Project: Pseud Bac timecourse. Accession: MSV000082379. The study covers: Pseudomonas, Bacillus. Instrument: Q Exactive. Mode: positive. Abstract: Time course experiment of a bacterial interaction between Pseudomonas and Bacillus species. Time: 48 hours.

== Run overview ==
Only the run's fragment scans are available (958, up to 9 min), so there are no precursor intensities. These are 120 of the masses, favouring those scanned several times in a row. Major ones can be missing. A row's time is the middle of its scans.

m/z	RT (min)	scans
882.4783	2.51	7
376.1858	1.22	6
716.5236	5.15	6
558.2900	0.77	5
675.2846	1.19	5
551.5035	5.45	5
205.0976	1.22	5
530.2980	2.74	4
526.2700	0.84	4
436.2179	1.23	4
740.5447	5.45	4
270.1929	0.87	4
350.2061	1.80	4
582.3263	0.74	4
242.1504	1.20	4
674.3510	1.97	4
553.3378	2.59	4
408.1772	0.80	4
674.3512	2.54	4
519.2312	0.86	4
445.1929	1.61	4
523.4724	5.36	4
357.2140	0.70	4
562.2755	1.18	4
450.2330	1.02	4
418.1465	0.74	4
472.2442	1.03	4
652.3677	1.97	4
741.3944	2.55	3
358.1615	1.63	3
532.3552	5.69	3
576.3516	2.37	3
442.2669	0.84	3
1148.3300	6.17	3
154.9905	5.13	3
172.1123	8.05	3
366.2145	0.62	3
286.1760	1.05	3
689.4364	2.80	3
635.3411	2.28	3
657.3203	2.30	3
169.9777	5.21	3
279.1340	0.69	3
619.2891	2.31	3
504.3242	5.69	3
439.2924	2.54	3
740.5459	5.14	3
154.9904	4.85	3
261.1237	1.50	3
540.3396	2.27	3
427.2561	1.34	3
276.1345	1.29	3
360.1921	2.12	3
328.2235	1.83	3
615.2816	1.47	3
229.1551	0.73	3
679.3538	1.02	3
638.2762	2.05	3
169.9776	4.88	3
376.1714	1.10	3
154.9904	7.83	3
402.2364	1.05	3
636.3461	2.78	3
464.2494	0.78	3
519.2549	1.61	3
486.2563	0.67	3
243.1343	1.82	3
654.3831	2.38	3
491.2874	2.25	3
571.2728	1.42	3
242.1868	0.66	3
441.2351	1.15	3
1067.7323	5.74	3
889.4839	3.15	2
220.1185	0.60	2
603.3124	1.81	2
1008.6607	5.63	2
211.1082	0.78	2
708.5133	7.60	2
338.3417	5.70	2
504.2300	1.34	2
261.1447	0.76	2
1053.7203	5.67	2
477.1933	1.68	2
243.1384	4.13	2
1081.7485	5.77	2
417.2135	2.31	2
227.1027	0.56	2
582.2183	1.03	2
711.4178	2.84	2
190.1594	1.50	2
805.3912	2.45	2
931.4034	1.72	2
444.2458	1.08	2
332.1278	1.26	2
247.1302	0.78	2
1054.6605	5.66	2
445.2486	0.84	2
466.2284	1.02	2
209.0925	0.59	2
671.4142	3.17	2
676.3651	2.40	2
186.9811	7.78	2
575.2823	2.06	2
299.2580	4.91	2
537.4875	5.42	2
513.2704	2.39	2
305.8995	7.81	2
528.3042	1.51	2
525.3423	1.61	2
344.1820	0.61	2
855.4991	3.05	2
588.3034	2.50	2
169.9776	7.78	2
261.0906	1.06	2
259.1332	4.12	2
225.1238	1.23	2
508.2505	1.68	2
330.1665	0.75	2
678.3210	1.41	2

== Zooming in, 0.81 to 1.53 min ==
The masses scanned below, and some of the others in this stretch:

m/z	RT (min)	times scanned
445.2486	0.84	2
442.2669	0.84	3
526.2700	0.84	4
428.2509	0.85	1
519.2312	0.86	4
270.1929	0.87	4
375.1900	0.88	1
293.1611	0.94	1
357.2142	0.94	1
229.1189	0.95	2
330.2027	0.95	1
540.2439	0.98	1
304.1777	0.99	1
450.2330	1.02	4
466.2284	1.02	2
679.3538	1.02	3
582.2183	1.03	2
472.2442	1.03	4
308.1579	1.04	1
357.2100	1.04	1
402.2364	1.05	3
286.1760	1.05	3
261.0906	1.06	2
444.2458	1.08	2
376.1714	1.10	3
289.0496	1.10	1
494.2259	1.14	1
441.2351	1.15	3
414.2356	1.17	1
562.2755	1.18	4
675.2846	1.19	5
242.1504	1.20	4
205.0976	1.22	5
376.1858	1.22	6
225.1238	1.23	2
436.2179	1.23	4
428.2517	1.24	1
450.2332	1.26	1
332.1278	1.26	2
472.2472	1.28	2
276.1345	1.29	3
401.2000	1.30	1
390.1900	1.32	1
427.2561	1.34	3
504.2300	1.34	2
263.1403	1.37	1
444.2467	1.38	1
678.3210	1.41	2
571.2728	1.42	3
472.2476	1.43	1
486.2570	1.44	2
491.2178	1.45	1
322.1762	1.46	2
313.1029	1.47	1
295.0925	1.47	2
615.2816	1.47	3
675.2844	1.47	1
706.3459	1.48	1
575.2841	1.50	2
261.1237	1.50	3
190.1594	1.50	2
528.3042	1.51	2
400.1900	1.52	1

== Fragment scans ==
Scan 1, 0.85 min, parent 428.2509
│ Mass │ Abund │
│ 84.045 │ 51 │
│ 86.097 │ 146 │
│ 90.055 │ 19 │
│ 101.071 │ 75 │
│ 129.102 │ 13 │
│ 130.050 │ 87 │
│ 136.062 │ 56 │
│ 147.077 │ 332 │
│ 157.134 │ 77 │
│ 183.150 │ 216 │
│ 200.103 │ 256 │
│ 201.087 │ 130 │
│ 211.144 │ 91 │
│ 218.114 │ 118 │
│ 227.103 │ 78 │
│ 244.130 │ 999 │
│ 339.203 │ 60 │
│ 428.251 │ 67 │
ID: C19H34N5O6+; most likely C19H33N5O6 as [M+H]+. No structure assigned. Class: Polypeptides.
Fragment ions:
84.045 C4H6NO+
86.097 C5H12N+
101.071 C4H9N2O+
130.050 C5H8NO3+
136.062 C5H6N5+
147.077 C5H11N2O3+
157.134 C8H17N2O+
183.150 C10H19N2O+
200.103 C8H14N3O3+
201.087 C8H13N2O4+
211.144 C11H19N2O2+
218.114 C8H16N3O4+
227.103 C10H15N2O4+
244.130 C10H18N3O4+
339.203 C16H27N4O4+ loss of C3H7NO2
428.251 precursor
Possible structures for C19H33N5O6 [M+H]+ (probability):
CCC(C)C(NC(=O)C(C)N)C(=O)N1CCCC1C(=O)NC(CCC(N)=O)C(=O)O (in silico): 0.06
CCC(C)C(NC(=O)C1CCCN1)C(=O)NC(CCC(N)=O)C(=O)NC(C)C(=O)O: 0.06
CC(C)CC(NC(=O)C(C)N)C(=O)N1CCCC1C(=O)NC(CCC(N)=O)C(=O)O (in silico): 0.05
not listed: 0.83

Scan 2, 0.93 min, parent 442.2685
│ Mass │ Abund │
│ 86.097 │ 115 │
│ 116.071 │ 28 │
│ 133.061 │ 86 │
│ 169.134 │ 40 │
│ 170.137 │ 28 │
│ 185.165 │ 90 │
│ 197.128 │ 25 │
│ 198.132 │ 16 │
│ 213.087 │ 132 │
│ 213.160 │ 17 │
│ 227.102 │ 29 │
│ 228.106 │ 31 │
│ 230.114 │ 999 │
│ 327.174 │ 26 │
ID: C20H36N5O6+; most likely C20H35N5O6 as [M+H]+. No structure assigned.
Fragment ions:
86.097 C5H12N+
133.061 C4H9N2O3+
185.165 C10H21N2O+
213.087 C9H13N2O4+
230.114 C9H16N3O4+
Possible structures for C20H35N5O6 [M+H]+ (probability):
CCC(C)C(N)C(=O)NC(C(=O)N1CCCC1C(=O)NC(CC(N)=O)C(=O)O)C(C)C (in silico): 0.10
CC(C)CC(N)C(=O)NC(C(=O)N1CCCC1C(=O)NC(CC(N)=O)C(=O)O)C(C)C (in silico): 0.07
not listed: 0.83

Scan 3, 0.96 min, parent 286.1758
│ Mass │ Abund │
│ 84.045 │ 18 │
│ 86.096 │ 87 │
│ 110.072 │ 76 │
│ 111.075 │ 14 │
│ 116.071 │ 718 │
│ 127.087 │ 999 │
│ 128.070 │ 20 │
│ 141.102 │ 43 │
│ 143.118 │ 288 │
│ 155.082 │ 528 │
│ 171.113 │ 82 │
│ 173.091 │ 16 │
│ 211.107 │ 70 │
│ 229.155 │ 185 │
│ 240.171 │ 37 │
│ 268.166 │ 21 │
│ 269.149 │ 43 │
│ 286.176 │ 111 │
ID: C13H24N3O4+; most likely C13H23N3O4 as [M+H]+. No structure assigned. Class: Polypeptides.
Fragment ions:
86.096 C5H12N+
110.072 C5H8N3+
116.071 C5H10NO2+
127.087 C6H11N2O+
141.102 C7H13N2O+
143.118 C7H15N2O+
155.082 C7H11N2O2+
171.113 C8H15N2O2+
211.107 C10H15N2O3+ loss of C3H9NO
229.155 C11H21N2O3+ loss of C2H3NO
269.149 C13H21N2O4+ loss of NH3
286.176 precursor
Possible structures for C13H23N3O4 [M+H]+ (probability):
Gly-Pro-Ile, CCC(C)C(NC(=O)C1CCCN1C(=O)CN)C(=O)O: 0.20
Gly-Pro-Leu, CC(C)CC(NC(=O)C1CCCN1C(=O)CN)C(=O)O: 0.17
not listed: 0.63

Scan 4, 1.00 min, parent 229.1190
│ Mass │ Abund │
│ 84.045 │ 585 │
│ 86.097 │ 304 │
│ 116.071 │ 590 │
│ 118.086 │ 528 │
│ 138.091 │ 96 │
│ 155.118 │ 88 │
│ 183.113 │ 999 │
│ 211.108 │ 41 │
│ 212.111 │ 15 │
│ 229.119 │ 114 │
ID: Tentative: Pyroglutamylvaline (C10H16N2O4, [M+H]+), CC(C)C(NC(=O)C1CCC(=O)N1)C(=O)O, or a close isomer. Compound class: Organic acids and derivatives / Carboxylic acids and derivatives.
Fragment ions:
84.045 C4H6NO+
86.097 C5H12N+
116.071 C5H10NO2+
118.086 C5H12NO2+
138.091 C8H12NO+ loss of C2H5NO3
155.118 C8H15N2O+ loss of C2H2O3
183.113 C9H15N2O2+ loss of CH2O2
211.108 C10H15N2O3+ loss of H2O
229.119 precursor

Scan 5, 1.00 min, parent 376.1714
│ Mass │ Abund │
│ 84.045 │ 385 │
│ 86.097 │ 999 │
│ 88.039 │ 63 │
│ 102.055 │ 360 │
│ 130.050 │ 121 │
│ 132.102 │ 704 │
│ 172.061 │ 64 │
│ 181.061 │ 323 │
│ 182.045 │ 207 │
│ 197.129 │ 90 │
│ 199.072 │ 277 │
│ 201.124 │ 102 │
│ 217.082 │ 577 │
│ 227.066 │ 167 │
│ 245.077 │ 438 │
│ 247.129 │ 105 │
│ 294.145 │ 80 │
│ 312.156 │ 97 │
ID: C15H26N3O8+; most likely C15H25N3O8 as [M+H]+. No structure assigned. Class: Polypeptides.
Fragment ions:
84.045 C4H6NO+
86.097 C5H12N+
88.039 C3H6NO2+
102.055 C4H8NO2+
130.050 C5H8NO3+
132.102 C6H14NO2+
172.061 C7H10NO4+
181.061 C8H9N2O3+
182.045 C8H8NO4+
197.129 C10H17N2O2+
199.072 C8H11N2O4+
201.124 C9H17N2O3+
217.082 C8H13N2O5+
227.066 C9H11N2O5+
245.077 C9H13N2O6+
247.129 C10H19N2O5+
294.145 C14H20N3O4+
312.156 C14H22N3O5+ loss of CH2O2 + H2O

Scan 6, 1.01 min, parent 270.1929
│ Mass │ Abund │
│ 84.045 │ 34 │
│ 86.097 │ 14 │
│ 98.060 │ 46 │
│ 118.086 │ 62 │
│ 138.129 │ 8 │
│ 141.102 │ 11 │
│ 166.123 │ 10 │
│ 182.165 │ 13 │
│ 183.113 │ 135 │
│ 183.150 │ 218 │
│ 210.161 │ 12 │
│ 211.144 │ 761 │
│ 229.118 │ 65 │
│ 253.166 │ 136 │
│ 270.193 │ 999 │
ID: C12H24N5O2+; most likely C12H23N5O2 as [M+H]+. No structure assigned. Class: Carboxylic acids and derivatives.
Fragment ions:
84.045 C4H6NO+
98.060 C5H8NO+
118.086 C5H12NO2+
183.113 C9H15N2O2+ loss of C3H9N3
183.150 C10H19N2O+ loss of C2H5N3O
211.144 C11H19N2O2+ loss of CH5N3
253.166 C12H21N4O2+ loss of NH3
270.193 precursor
Possible structures for C12H23N5O2 [M+H]+ (probability):
cyclo(L-Leu-Arg), CC(C)CC1NC(=O)C(CCCNC(=N)N)NC1=O: 0.42
CCC(C)C1NC(=O)C(CCCNC(=N)N)NC1=O (in silico): 0.08
not listed: 0.50

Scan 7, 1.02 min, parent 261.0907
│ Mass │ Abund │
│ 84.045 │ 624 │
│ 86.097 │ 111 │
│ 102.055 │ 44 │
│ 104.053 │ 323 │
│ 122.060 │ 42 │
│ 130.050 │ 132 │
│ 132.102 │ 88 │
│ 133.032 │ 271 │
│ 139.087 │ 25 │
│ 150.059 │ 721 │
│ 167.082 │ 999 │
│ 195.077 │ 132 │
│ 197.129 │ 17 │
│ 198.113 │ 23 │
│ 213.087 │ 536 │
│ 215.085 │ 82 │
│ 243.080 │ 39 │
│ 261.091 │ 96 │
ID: PyroGlu-Met, C10H16N2O4S, [M+H]+, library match (level 2). SMILES CSCCC(NC(=O)C1CCC(=O)N1)C(=O)O. Belongs to Carboxylic acids and derivatives.
Fragment ions:
84.045 C4H6NO+ (piece *C1CCC(=O)N1)
86.097 C5H12N+
102.055 C4H8NO2+
104.053 C4H10NS+
122.060 C7H8NO+
130.050 C5H8NO3+
132.102 C6H14NO2+
133.032 C5H9O2S+ (piece *C(CCSC)C(=O)O)
139.087 C7H11N2O+
150.059 C5H12NO2S+ (piece *NC(CCSC)C(=O)O)
167.082 C8H11N2O2+ loss of C2H6O2S
195.077 C9H11N2O3+
198.113 C10H16NO3+ loss of HNOS
213.087 C9H13N2O4+ loss of CH4S
215.085 C9H15N2O2S+ loss of CH2O2
243.080 C10H15N2O3S+ loss of H2O
261.091 precursor

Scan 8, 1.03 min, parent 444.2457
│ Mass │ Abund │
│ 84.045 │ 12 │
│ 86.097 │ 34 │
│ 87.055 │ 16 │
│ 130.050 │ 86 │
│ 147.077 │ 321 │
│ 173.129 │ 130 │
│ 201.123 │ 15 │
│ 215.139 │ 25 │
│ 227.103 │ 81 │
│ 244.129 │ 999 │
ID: C19H34N5O7+; most likely C19H33N5O7 as [M+H]+. No structure assigned.
Fragment ions:
130.050 C5H8NO3+
147.077 C5H11N2O3+
173.129 C8H17N2O2+
227.103 C10H15N2O4+
244.129 C10H18N3O4+
Possible structures for C19H33N5O7 [M+H]+ (probability):
CCC(C)C(NC(=O)C(N)CO)C(=O)N1CCCC1C(=O)NC(CCC(N)=O)C(=O)O (in silico): 0.13
CC(C)CC(NC(=O)C(N)CO)C(=O)N1CCCC1C(=O)NC(CCC(N)=O)C(=O)O (in silico): 0.06
not listed: 0.81

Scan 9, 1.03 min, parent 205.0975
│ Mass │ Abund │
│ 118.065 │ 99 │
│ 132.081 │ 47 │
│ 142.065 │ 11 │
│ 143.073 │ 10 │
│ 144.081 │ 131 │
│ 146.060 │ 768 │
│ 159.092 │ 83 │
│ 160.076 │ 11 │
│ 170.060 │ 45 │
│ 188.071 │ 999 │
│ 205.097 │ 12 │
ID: C11H12N2O2, seen as [M+H]+. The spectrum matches Tryptophan, NC(Cc1c[nH]c2ccccc12)C(=O)O (MSI level 2). Ambiguous: O=C(O)CNCc1c[nH]c2ccccc12 fits too. Compound class: Organoheterocyclic compounds > Indoles and derivatives.
Fragment ions:
118.065 C8H8N+ loss of C3H5NO2
132.081 C9H10N+ loss of C2H3NO2
142.065 C10H8N+ loss of CH5NO2
144.081 C10H10N+ loss of CH3NO2
146.060 C9H8NO+ loss of C2H5NO
159.092 C10H11N2+ loss of CH2O2
160.076 C10H10NO+ loss of CH3NO
170.060 C11H8NO+ loss of H2O + NH3
188.071 C11H10NO2+ loss of NH3
205.097 precursor

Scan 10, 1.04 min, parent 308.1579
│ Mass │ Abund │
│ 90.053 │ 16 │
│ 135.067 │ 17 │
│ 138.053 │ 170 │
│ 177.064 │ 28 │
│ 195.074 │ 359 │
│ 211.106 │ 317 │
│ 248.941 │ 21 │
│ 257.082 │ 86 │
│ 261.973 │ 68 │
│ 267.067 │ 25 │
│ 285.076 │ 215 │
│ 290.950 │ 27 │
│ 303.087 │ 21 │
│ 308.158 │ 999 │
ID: Elutes with scan 3, and together they fit one molecule, C13H23N3O4, as [M+H]+ there and [M+Na]+ here. The ion is then C13H23N3NaO4+.
Fragment ions:
138.053 C5H9NNaO2+
177.064 C7H10N2NaO2+
195.074 C7H12N2NaO3+
211.106 C8H16N2NaO3+ loss of C5H7NO
308.158 precursor

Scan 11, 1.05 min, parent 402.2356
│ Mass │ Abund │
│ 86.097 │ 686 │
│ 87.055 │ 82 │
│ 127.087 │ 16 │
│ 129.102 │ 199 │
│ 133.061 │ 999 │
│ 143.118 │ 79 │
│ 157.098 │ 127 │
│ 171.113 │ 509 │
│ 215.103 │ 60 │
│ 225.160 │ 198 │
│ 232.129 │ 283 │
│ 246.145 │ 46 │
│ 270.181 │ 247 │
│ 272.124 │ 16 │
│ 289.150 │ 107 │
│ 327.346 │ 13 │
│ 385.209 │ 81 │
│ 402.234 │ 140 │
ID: C17H32N5O6+; most likely C17H31N5O6 as [M+H]+. No structure assigned. Class: Polypeptides.
Fragment ions:
86.097 C5H12N+
87.055 C3H7N2O+
129.102 C6H13N2O+
133.061 C4H9N2O3+
143.118 C7H15N2O+
157.098 C7H13N2O2+
171.113 C8H15N2O2+
215.103 C9H15N2O4+
225.160 C12H21N2O2+
232.129 C9H18N3O4+
246.145 C10H20N3O4+
270.181 C13H24N3O3+
289.150 C11H21N4O5+
385.209 C17H29N4O6+ loss of NH3
402.234 precursor
Possible structures for C17H31N5O6 [M+H]+ (probability):
CCC(C)C(N)C(=O)NCC(=O)NC(C(=O)NC(CC(N)=O)C(=O)O)C(C)C (in silico): 0.07
CC(C)CC(N)C(=O)NCC(=O)NC(C(=O)NC(CC(N)=O)C(=O)O)C(C)C (in silico): 0.05
not listed: 0.88

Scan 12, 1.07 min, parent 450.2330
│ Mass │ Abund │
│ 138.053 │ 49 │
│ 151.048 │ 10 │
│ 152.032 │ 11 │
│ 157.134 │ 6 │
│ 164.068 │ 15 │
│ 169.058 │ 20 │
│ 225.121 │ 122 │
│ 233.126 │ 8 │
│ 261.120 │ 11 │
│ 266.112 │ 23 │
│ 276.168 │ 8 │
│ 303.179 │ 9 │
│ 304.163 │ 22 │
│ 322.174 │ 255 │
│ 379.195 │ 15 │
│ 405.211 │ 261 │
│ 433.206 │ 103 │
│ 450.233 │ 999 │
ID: C19H33N5NaO6+; most likely C19H33N5O6 as [M+Na]+. No structure assigned. Class: Polypeptides.
Fragment ions:
138.053 C5H9NNaO2+
152.032 C5H7NNaO3+
164.068 C7H11NNaO2+
169.058 C5H10N2NaO3+
225.121 C9H18N2NaO3+
266.112 C10H17N3NaO4+
379.195 C16H28N4NaO5+ loss of C3H5NO
405.211 C18H30N4NaO5+ loss of CH3NO
433.206 C19H30N4NaO6+ loss of NH3
450.233 precursor
Possible structures for C19H33N5O6 [M+Na]+ (probability):
CC(C)CC(NC(=O)C(C)N)C(=O)N1CCCC1C(=O)NC(CCC(N)=O)C(=O)O (in silico): 0.14
CCC(C)C(NC(=O)C(C)N)C(=O)N1CCCC1C(=O)NC(CCC(N)=O)C(=O)O (in silico): 0.05
not listed: 0.81

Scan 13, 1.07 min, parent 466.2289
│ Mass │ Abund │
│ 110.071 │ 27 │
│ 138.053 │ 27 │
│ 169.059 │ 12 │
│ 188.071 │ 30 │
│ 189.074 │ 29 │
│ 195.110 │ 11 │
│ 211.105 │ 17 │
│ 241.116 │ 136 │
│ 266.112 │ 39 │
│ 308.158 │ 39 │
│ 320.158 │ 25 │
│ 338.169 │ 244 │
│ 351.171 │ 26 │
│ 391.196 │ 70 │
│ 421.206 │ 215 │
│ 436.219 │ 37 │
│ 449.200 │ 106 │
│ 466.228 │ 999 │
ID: Elutes with scan 8, and the two masses fit one molecule, C19H33N5O7, as [M+H]+ there and [M+Na]+ here. That would make the ion C19H33N5NaO7+.
Fragment ions:
110.071 C5H8N3+
138.053 C5H9NNaO2+
169.059 C5H10N2NaO3+
188.071 C11H10NO2+
195.110 C8H16N2NaO2+
211.105 C8H16N2NaO3+
241.116 C9H18N2NaO4+
266.112 C10H17N3NaO4+
391.196 C17H28N4NaO5+ loss of C2H5NO2
421.206 C18H30N4NaO6+ loss of CH3NO
436.219 C18H31N5NaO6+ loss of CH2O
449.200 C19H30N4NaO7+ loss of NH3
466.228 precursor

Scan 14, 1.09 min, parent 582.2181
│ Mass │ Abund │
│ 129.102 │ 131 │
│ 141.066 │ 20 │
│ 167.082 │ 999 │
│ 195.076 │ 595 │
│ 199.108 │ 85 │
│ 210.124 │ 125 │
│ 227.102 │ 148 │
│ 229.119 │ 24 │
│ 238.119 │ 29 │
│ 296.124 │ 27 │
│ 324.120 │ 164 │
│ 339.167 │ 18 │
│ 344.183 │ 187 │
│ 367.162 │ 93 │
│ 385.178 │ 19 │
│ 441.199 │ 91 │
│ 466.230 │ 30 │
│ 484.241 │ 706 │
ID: C21H37N5O12P+; most likely C21H36N5O12P as [M+H]+. No structure assigned.
Fragment ions:
129.102 C6H13N2O+
167.082 C8H11N2O2+
195.076 C9H11N2O3+
199.108 C9H15N2O3+
210.124 C10H16N3O2+
227.102 C10H15N2O4+
441.199 C19H29N4O8+
484.241 C21H34N5O8+ loss of H3PO4

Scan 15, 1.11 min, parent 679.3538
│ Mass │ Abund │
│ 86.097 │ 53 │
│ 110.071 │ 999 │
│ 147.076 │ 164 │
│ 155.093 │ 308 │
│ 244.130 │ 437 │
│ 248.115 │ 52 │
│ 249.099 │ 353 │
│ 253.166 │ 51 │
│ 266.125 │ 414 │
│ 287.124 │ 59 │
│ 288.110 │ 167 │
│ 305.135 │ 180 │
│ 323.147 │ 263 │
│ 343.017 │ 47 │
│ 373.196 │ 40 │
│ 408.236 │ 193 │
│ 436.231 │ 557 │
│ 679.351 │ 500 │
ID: C29H47N10O9+; most likely C29H46N10O9 as [M+H]+. No structure assigned. Class: Polypeptides.
Fragment ions:
86.097 C5H12N+
110.071 C5H8N3+
147.076 C5H11N2O3+
155.093 C6H11N4O+
244.130 C10H18N3O4+
248.115 C11H14N5O2+
249.099 C11H13N4O3+
288.110 C13H14N5O3+
679.351 precursor

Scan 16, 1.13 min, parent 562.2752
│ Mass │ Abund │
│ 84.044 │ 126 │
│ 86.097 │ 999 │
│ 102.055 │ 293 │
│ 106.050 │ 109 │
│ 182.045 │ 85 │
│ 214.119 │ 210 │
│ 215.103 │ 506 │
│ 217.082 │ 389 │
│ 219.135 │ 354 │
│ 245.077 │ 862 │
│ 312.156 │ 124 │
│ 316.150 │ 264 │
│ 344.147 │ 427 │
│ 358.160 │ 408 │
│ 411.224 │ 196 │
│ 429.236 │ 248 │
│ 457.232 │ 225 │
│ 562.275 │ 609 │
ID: C23H40N5O11+; most likely C23H39N5O11 as [M+H]+. No structure assigned.
Fragment ions:
84.044 C4H6NO+
86.097 C5H12N+
102.055 C4H8NO2+
106.050 C3H8NO3+
182.045 C8H8NO4+
214.119 C9H16N3O3+
215.103 C9H15N2O4+
217.082 C8H13N2O5+
219.135 C9H19N2O4+
245.077 C9H13N2O6+
312.156 C14H22N3O5+
316.150 C13H22N3O6+
358.160 C15H24N3O7+
562.275 precursor

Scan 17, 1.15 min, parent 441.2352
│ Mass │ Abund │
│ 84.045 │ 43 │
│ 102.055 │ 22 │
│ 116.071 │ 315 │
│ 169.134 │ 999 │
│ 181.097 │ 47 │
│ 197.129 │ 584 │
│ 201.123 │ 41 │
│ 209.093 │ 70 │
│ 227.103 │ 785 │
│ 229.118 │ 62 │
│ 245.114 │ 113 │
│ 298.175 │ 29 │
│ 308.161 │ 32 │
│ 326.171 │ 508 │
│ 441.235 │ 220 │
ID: C20H33N4O7+; most likely C20H32N4O7 as [M+H]+. No structure assigned. Class: Polypeptides.
Fragment ions:
84.045 C4H6NO+
116.071 C5H10NO2+
169.134 C9H17N2O+
181.097 C9H13N2O2+
197.129 C10H17N2O2+
201.123 C9H17N2O3+
209.093 C10H13N2O3+
227.103 C10H15N2O4+
229.118 C10H17N2O4+
245.114 C10H17N2O5+
326.171 C15H24N3O5+
441.235 precursor
Possible structures for C20H32N4O7 [M+H]+ (probability):
CC(C)C(NC(=O)C1CCCN1)C(=O)NC(CCC(=O)O)C(=O)N1CCCC1C(=O)O (in silico): 0.22
not listed: 0.78

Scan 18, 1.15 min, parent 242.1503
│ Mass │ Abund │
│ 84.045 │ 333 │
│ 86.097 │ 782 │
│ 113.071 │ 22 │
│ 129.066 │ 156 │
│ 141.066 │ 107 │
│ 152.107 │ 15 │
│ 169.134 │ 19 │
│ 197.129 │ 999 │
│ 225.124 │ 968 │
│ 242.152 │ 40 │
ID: [M+H]+ of C11H19N3O3; a weak lead is CC(C)CC1NC(=O)C(CCC(N)=O)NC1=O or something close to it. Class: Carboxylic acids and derivatives.
Fragment ions:
84.045 C4H6NO+
86.097 C5H12N+
129.066 C5H9N2O2+
141.066 C6H9N2O2+
197.129 C10H17N2O2+ loss of CH3NO
225.124 C11H17N2O3+ loss of NH3
242.152 precursor

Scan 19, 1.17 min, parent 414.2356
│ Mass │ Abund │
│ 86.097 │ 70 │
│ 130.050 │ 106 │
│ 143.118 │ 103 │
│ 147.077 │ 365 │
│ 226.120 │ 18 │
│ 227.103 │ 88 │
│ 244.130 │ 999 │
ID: C18H32N5O6+; most likely C18H31N5O6 as [M+H]+. No structure assigned. Class: Polypeptides.
Fragment ions:
86.097 C5H12N+
130.050 C5H8NO3+
143.118 C7H15N2O+
147.077 C5H11N2O3+
227.103 C10H15N2O4+
244.130 C10H18N3O4+
Possible structures for C18H31N5O6 [M+H]+ (probability):
CC(C)CC(NC(=O)CN)C(=O)N1CCCC1C(=O)NC(CCC(N)=O)C(=O)O (in silico): 0.06
CCC(C)C(NC(=O)CN)C(=O)N1CCCC1C(=O)NC(CCC(N)=O)C(=O)O (in silico): 0.05
not listed: 0.89

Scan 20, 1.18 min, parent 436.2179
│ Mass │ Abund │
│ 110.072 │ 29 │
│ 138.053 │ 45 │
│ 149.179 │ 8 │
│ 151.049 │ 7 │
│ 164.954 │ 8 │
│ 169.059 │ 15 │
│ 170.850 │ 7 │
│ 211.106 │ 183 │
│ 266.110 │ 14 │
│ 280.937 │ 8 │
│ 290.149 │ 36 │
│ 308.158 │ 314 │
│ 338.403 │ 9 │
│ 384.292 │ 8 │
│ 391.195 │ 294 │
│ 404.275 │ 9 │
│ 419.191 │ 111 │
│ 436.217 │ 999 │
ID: Comes out with scan 19, and together they fit one molecule, C18H31N5O6, as [M+H]+ there and [M+Na]+ here. So this ion is probably C18H31N5NaO6+.
Fragment ions:
110.072 C5H8N3+
138.053 C5H9NNaO2+
169.059 C5H10N2NaO3+
211.106 C8H16N2NaO3+
290.149 C13H21N3NaO3+
391.195 C17H28N4NaO5+ loss of CH3NO
419.191 C18H28N4NaO6+ loss of NH3
436.217 precursor
Possible structures for C18H31N5O6 [M+Na]+ (probability):
CC(C)CC(N)C(=O)NCC(=O)N1CCCC1C(=O)NC(CCC(N)=O)C(=O)O (in silico): 0.07
CCC(C)C(N)C(=O)NCC(=O)N1CCCC1C(=O)NC(CCC(N)=O)C(=O)O (in silico): 0.03
not listed: 0.90

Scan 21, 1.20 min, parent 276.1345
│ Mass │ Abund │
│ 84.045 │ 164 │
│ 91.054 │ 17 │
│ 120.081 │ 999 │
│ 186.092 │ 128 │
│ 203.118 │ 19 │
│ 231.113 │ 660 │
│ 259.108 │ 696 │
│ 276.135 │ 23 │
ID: Composition C14H18N3O3+; not identified further. Class: Carboxylic acids and derivatives.
Fragment ions:
84.045 C4H6NO+
120.081 C8H10N+
186.092 C12H12NO+ loss of C2H6N2O2
231.113 C13H15N2O2+ loss of CH3NO
259.108 C14H15N2O3+ loss of NH3
276.135 precursor

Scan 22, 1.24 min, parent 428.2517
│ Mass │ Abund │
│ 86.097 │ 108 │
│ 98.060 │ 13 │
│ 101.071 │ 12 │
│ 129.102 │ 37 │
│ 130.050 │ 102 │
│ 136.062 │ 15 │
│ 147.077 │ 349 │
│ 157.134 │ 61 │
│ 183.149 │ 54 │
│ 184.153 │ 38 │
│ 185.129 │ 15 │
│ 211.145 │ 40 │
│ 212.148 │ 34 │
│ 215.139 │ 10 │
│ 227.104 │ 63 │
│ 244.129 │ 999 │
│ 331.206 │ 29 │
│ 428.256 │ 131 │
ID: C19H34N5O6+; most likely C19H33N5O6 as [M+H]+. No structure assigned. Class: Polypeptides.
Fragment ions:
86.097 C5H12N+
130.050 C5H8NO3+
147.077 C5H11N2O3+
157.134 C8H17N2O+
183.149 C10H19N2O+
211.145 C11H19N2O2+
244.129 C10H18N3O4+
428.256 precursor
Possible structures for C19H33N5O6 [M+H]+ (probability):
CCC(C)C(NC(=O)C(C)N)C(=O)N1CCCC1C(=O)NC(CCC(N)=O)C(=O)O (in silico): 0.10
CC(C)CC(NC(=O)C(C)N)C(=O)N1CCCC1C(=O)NC(CCC(N)=O)C(=O)O (in silico): 0.07
not listed: 0.83

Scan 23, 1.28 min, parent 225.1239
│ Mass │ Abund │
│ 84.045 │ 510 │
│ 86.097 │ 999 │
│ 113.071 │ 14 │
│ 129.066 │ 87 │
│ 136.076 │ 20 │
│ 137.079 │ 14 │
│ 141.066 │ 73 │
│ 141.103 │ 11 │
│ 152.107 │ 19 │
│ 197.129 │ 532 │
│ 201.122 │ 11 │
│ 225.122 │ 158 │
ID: Appears at about the same time as scan 18, and together they fit one molecule, C11H19N3O3, as [M+H]+ there and [M+H-NH3]+ here. The ion is then C11H17N2O3+.
Fragment ions:
84.045 C4H6NO+
86.097 C5H12N+
129.066 C5H9N2O2+ loss of C6H8O
141.066 C6H9N2O2+ loss of C5H8O
197.129 C10H17N2O2+ loss of CO
225.122 precursor

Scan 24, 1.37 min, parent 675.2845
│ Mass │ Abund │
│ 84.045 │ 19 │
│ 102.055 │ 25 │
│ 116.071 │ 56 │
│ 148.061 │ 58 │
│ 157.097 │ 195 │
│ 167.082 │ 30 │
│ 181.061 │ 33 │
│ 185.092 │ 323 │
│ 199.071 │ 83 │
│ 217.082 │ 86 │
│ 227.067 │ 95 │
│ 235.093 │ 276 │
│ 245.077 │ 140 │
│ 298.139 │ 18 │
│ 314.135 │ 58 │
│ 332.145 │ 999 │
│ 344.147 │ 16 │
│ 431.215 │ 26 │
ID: Composition C27H43N6O14+; not identified further. Class: Polypeptides.
Fragment ions:
116.071 C5H10NO2+
148.061 C5H10NO4+
157.097 C7H13N2O2+
185.092 C8H13N2O3+
199.071 C8H11N2O4+
217.082 C8H13N2O5+
227.067 C9H11N2O5+
235.093 C8H15N2O6+
245.077 C9H13N2O6+
314.135 C13H20N3O6+
332.145 C13H22N3O7+

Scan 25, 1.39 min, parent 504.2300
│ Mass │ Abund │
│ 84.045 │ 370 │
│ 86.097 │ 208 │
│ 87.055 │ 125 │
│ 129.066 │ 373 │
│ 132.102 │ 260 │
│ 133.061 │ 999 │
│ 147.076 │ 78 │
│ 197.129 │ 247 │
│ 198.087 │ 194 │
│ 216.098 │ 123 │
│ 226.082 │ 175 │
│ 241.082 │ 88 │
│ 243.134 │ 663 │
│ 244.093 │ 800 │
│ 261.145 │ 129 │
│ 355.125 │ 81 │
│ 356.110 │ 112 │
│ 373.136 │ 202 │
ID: C20H34N5O10+; most likely C20H33N5O10 as [M+H]+. No structure assigned.
Fragment ions:
84.045 C4H6NO+
86.097 C5H12N+
87.055 C3H7N2O+
129.066 C5H9N2O2+
132.102 C6H14NO2+
133.061 C4H9N2O3+
147.076 C5H11N2O3+
197.129 C10H17N2O2+
198.087 C8H12N3O3+
216.098 C8H14N3O4+
226.082 C9H12N3O4+
241.082 C10H13N2O5+
243.134 C11H19N2O4+
244.093 C9H14N3O5+
261.145 C11H21N2O5+
355.125 C14H19N4O7+
356.110 C14H18N3O8+
373.136 C14H21N4O8+

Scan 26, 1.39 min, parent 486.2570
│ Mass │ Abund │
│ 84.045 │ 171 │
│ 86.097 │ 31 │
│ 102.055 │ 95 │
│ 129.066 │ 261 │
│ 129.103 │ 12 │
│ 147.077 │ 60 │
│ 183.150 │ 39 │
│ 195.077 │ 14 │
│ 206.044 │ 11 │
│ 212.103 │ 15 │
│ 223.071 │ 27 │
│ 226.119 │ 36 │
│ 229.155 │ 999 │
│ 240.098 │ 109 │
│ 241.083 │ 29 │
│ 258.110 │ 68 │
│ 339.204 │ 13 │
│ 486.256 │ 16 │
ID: Composition C21H36N5O8+; not identified further.
Fragment ions:
84.045 C4H6NO+
102.055 C4H8NO2+
129.066 C5H9N2O2+
147.077 C5H11N2O3+
229.155 C11H21N2O3+
240.098 C10H14N3O4+
258.110 C10H16N3O5+
486.256 precursor

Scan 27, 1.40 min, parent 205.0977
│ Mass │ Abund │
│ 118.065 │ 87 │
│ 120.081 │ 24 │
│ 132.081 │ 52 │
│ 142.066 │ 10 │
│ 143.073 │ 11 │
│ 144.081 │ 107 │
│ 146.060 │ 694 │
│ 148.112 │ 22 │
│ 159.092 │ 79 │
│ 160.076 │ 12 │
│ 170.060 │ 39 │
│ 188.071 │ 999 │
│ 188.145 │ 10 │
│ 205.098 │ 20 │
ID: [M+H]+, C11H12N2O2, NC(Cc1c[nH]c2ccccc12)C(=O)O, Tryptophan [level 2] Alternative with the same formula: O=C(O)CNCc1c[nH]c2ccccc12. (Organoheterocyclic compounds > Indoles and derivatives).
Fragment ions:
118.065 C8H8N+ loss of C3H5NO2
132.081 C9H10N+ loss of C2H3NO2
142.066 C10H8N+ loss of CH5NO2
144.081 C10H10N+ loss of CH3NO2
146.060 C9H8NO+ loss of C2H5NO
159.092 C10H11N2+ loss of CH2O2
160.076 C10H10NO+ loss of CH3NO
170.060 C11H8NO+ loss of H2O + NH3
188.071 C11H10NO2+ loss of NH3
205.098 precursor

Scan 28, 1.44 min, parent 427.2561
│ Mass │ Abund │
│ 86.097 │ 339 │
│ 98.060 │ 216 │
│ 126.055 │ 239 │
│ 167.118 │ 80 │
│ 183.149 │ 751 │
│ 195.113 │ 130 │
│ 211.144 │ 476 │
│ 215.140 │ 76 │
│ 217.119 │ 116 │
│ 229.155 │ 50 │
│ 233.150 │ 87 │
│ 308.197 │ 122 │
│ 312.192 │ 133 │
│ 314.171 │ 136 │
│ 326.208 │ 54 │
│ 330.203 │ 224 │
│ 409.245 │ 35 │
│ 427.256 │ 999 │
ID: C20H35N4O6+; most likely C20H34N4O6 as [M+H]+. No structure assigned. Class: Polypeptides.
Fragment ions:
86.097 C5H12N+
98.060 C5H8NO+
126.055 C6H8NO2+
167.118 C9H15N2O+
183.149 C10H19N2O+
195.113 C10H15N2O2+
211.144 C11H19N2O2+
215.140 C10H19N2O3+
217.119 C9H17N2O4+
229.155 C11H21N2O3+
233.150 C10H21N2O4+
308.197 C16H26N3O3+
312.192 C15H26N3O4+
314.171 C14H24N3O5+
326.208 C16H28N3O4+
330.203 C15H28N3O5+ loss of C5H7NO
409.245 C20H33N4O5+ loss of H2O
427.256 precursor
Possible structures for C20H34N4O6 [M+H]+ (probability):
CC(C)CC(NC(=O)C1CCCN1C(=O)C1CCCN1)C(=O)NC(C(=O)O)C(C)O (in silico): 0.10
CCC(C)C(NC(=O)C1CCCN1C(=O)C1CCCN1)C(=O)NC(C(=O)O)C(C)O (in silico): 0.06
not listed: 0.84

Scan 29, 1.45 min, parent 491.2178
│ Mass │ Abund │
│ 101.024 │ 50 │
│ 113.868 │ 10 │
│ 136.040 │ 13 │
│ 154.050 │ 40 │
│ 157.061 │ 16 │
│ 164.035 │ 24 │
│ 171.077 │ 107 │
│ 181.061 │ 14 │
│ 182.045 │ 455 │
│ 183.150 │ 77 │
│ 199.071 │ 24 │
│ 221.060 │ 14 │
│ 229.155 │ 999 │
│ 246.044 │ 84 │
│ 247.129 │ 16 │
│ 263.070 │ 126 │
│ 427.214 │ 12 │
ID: Composition C20H35N4O8S+; not identified further. Class: Polypeptides.
Fragment ions:
101.024 C4H5O3+
171.077 C7H11N2O3+
182.045 C8H8NO4+
183.150 C10H19N2O+
229.155 C11H21N2O3+
246.044 C9H12NO5S+

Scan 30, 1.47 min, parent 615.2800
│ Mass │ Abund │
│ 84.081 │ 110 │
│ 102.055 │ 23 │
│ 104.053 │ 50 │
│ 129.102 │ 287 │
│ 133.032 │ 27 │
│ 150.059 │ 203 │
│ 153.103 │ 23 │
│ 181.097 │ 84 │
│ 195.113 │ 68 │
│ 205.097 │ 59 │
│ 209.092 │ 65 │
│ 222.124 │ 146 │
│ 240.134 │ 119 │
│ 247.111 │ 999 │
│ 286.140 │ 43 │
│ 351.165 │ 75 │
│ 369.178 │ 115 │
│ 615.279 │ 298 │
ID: C26H43N6O9S+; most likely C26H42N6O9S as [M+H]+. No structure assigned. Class: Polypeptides.
Fragment ions:
84.081 C5H10N+
104.053 C4H10NS+
129.102 C6H13N2O+
150.059 C5H12NO2S+
181.097 C9H13N2O2+
195.113 C10H15N2O2+
205.097 C11H13N2O2+
209.092 C10H13N2O3+
222.124 C11H16N3O2+
240.134 C11H18N3O3+
286.140 C12H20N3O5+
351.165 C15H27O9+
369.178 C16H25N4O6+
615.279 precursor
Possible structures for C26H42N6O9S [M+H]+ (probability):
CSCCC(NC(=O)C1CCCN1C(=O)C(CCC(=O)O)NC(=O)C(CCCCN)NC(=O)C1CCC(=O)N1)C(=O)O (in silico): 0.23
not listed: 0.77

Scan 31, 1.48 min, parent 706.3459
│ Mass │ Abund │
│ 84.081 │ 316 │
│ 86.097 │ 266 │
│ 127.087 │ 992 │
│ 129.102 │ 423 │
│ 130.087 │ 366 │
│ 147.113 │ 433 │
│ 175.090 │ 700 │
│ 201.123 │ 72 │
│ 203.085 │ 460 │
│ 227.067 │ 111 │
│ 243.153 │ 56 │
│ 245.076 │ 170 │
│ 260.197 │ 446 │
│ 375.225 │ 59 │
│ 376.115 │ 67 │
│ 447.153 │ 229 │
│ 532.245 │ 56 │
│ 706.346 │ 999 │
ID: C29H52N7O11S+; most likely C29H51N7O11S as [M+H]+. No structure assigned. Class: Polypeptides.
Fragment ions:
84.081 C5H10N+
86.097 C5H12N+
127.087 C6H11N2O+
129.102 C6H13N2O+
130.087 C6H12NO2+
147.113 C6H15N2O2+
175.090 C7H15N2OS+
201.123 C9H17N2O3+
227.067 C9H11N2O5+
243.153 C12H23N2OS+
260.197 C12H26N3O3+
532.245 C22H38N5O8S+
706.346 precursor

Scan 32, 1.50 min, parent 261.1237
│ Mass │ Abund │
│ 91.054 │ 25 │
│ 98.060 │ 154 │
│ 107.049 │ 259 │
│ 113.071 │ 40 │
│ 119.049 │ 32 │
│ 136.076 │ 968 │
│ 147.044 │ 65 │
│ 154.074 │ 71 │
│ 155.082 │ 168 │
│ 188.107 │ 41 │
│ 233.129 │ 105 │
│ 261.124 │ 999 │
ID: Neutral formula C14H16N2O3 ([M+H]+); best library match cyclo(tyrosyl-prolyl), SMILES O=C1C(Cc2ccc(O)cc2)N=C(O)C2CCCN12. Class: Organic acids and derivatives > Carboxylic acids and derivatives.
Fragment ions:
98.060 C5H8NO+
107.049 C7H7O+ hydroxybenzyl
113.071 C5H9N2O+
119.049 C8H7O+
136.076 C8H10NO+ tyrosine immonium
147.044 C9H7O2+
155.082 C7H11N2O2+ (piece *C1N=C(O)C2CCCN2C1=O)
188.107 C12H14NO+ loss of C2H3NO2
233.129 C13H17N2O2+ loss of CO
261.124 precursor

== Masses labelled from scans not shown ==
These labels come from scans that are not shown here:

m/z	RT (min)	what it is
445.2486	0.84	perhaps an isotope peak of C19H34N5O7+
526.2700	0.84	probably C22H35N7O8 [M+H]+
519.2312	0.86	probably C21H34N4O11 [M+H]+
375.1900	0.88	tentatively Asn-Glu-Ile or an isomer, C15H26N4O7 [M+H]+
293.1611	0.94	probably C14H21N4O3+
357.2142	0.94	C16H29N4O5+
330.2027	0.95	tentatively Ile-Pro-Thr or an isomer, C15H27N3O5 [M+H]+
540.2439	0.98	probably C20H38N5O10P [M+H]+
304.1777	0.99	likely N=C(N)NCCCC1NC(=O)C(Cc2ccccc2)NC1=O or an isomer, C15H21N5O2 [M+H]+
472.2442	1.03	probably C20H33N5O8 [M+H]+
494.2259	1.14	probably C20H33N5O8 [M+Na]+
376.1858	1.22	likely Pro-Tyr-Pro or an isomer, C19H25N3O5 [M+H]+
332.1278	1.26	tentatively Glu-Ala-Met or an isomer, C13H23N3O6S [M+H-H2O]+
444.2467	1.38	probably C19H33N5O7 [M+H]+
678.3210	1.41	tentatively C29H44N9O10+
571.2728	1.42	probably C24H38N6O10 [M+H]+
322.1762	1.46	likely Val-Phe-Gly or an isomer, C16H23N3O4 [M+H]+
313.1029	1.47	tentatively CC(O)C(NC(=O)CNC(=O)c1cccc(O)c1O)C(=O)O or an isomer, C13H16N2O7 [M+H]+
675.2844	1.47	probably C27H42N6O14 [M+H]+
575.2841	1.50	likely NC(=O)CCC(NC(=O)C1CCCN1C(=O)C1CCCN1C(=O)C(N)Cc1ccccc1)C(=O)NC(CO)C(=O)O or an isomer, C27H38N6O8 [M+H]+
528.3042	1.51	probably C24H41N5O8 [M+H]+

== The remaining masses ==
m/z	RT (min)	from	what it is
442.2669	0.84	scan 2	probably C20H35N5O6 [M+H]+
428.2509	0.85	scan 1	probably C19H33N5O6 [M+H]+
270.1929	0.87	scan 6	probably C12H23N5O2 [M+H]+
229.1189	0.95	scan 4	tentatively Pyroglutamylvaline or an isomer, C10H16N2O4 [M+H]+
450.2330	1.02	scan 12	probably C19H33N5O6 [M+Na]+
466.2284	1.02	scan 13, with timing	probably [M+Na]+ of the molecule that gives 444.2458 (C19H33N5O7)
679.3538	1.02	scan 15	probably C29H46N10O9 [M+H]+
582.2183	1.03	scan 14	probably C21H36N5O12P [M+H]+
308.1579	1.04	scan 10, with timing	probably [M+Na]+ of the molecule that gives 286.1760 (C13H23N3O4)
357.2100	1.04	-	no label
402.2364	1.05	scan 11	probably C17H31N5O6 [M+H]+
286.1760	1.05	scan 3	probably C13H23N3O4 [M+H]+
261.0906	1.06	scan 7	putatively PyroGlu-Met, C10H16N2O4S [M+H]+
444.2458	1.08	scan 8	probably C19H33N5O7 [M+H]+
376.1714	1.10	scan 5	probably C15H25N3O8 [M+H]+
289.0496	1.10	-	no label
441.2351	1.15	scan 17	probably C20H32N4O7 [M+H]+
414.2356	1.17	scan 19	probably C18H31N5O6 [M+H]+
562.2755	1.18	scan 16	probably C23H39N5O11 [M+H]+
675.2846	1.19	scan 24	C27H43N6O14+
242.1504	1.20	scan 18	tentatively CC(C)CC1NC(=O)C(CCC(N)=O)NC1=O or an isomer, C11H19N3O3 [M+H]+
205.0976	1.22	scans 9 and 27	putatively Tryptophan or an isomer, C11H12N2O2 [M+H]+
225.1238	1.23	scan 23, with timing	probably [M+H-NH3]+ of the molecule that gives 242.1504 (tentatively CC(C)CC1NC(=O)C(CCC(N)=O)NC1=O or an isomer)
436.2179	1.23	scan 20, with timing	probably [M+Na]+ of the molecule that gives 414.2356 (C18H31N5O6)
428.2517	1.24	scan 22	probably C19H33N5O6 [M+H]+
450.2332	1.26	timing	probably [M+Na]+ of the molecule that gives 428.2517 (C19H33N5O6)
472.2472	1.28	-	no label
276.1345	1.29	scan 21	C14H18N3O3+
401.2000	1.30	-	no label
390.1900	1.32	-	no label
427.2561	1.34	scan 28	probably C20H34N4O6 [M+H]+
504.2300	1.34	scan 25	probably C20H33N5O10 [M+H]+
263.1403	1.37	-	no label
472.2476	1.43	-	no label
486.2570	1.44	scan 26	C21H36N5O8+
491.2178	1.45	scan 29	C20H35N4O8S+
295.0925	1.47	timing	probably [M+H-H2O]+ of the molecule that gives 313.1029 (tentatively CC(O)C(NC(=O)CNC(=O)c1cccc(O)c1O)C(=O)O or an isomer)
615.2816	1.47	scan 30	probably C26H42N6O9S [M+H]+
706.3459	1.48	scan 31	probably C29H51N7O11S [M+H]+
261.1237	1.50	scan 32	putatively cyclo(tyrosyl-prolyl), C14H16N2O3 [M+H]+
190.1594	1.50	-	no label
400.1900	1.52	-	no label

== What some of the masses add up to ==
- At 1.05 min, 2 masses probably come from one molecule, C13H23N3O4: 286.1760 [M+H]+ and 308.1579 [M+Na]+.
- At 1.08 min, 2 masses probably come from one molecule, C19H33N5O7: 444.2458 [M+H]+ and 466.2284 [M+Na]+.
- At 1.17 min, 2 masses probably come from one molecule, C18H31N5O6: 414.2356 [M+H]+ and 436.2179 [M+Na]+.
- At 1.20 min, 2 masses probably come from one molecule, tentatively CC(C)CC1NC(=O)C(CCC(N)=O)NC1=O or an isomer (C11H19N3O3): 242.1504 [M+H]+ and 225.1238 [M+H-NH3]+.
- At 1.24 min, 2 masses probably come from one molecule, C19H33N5O6: 428.2517 [M+H]+ and 450.2332 [M+Na]+.
- At 1.47 min, 2 masses probably come from one molecule, tentatively CC(O)C(NC(=O)CNC(=O)c1cccc(O)c1O)C(=O)O or an isomer (C13H16N2O7): 313.1029 [M+H]+ and 295.0925 [M+H-H2O]+.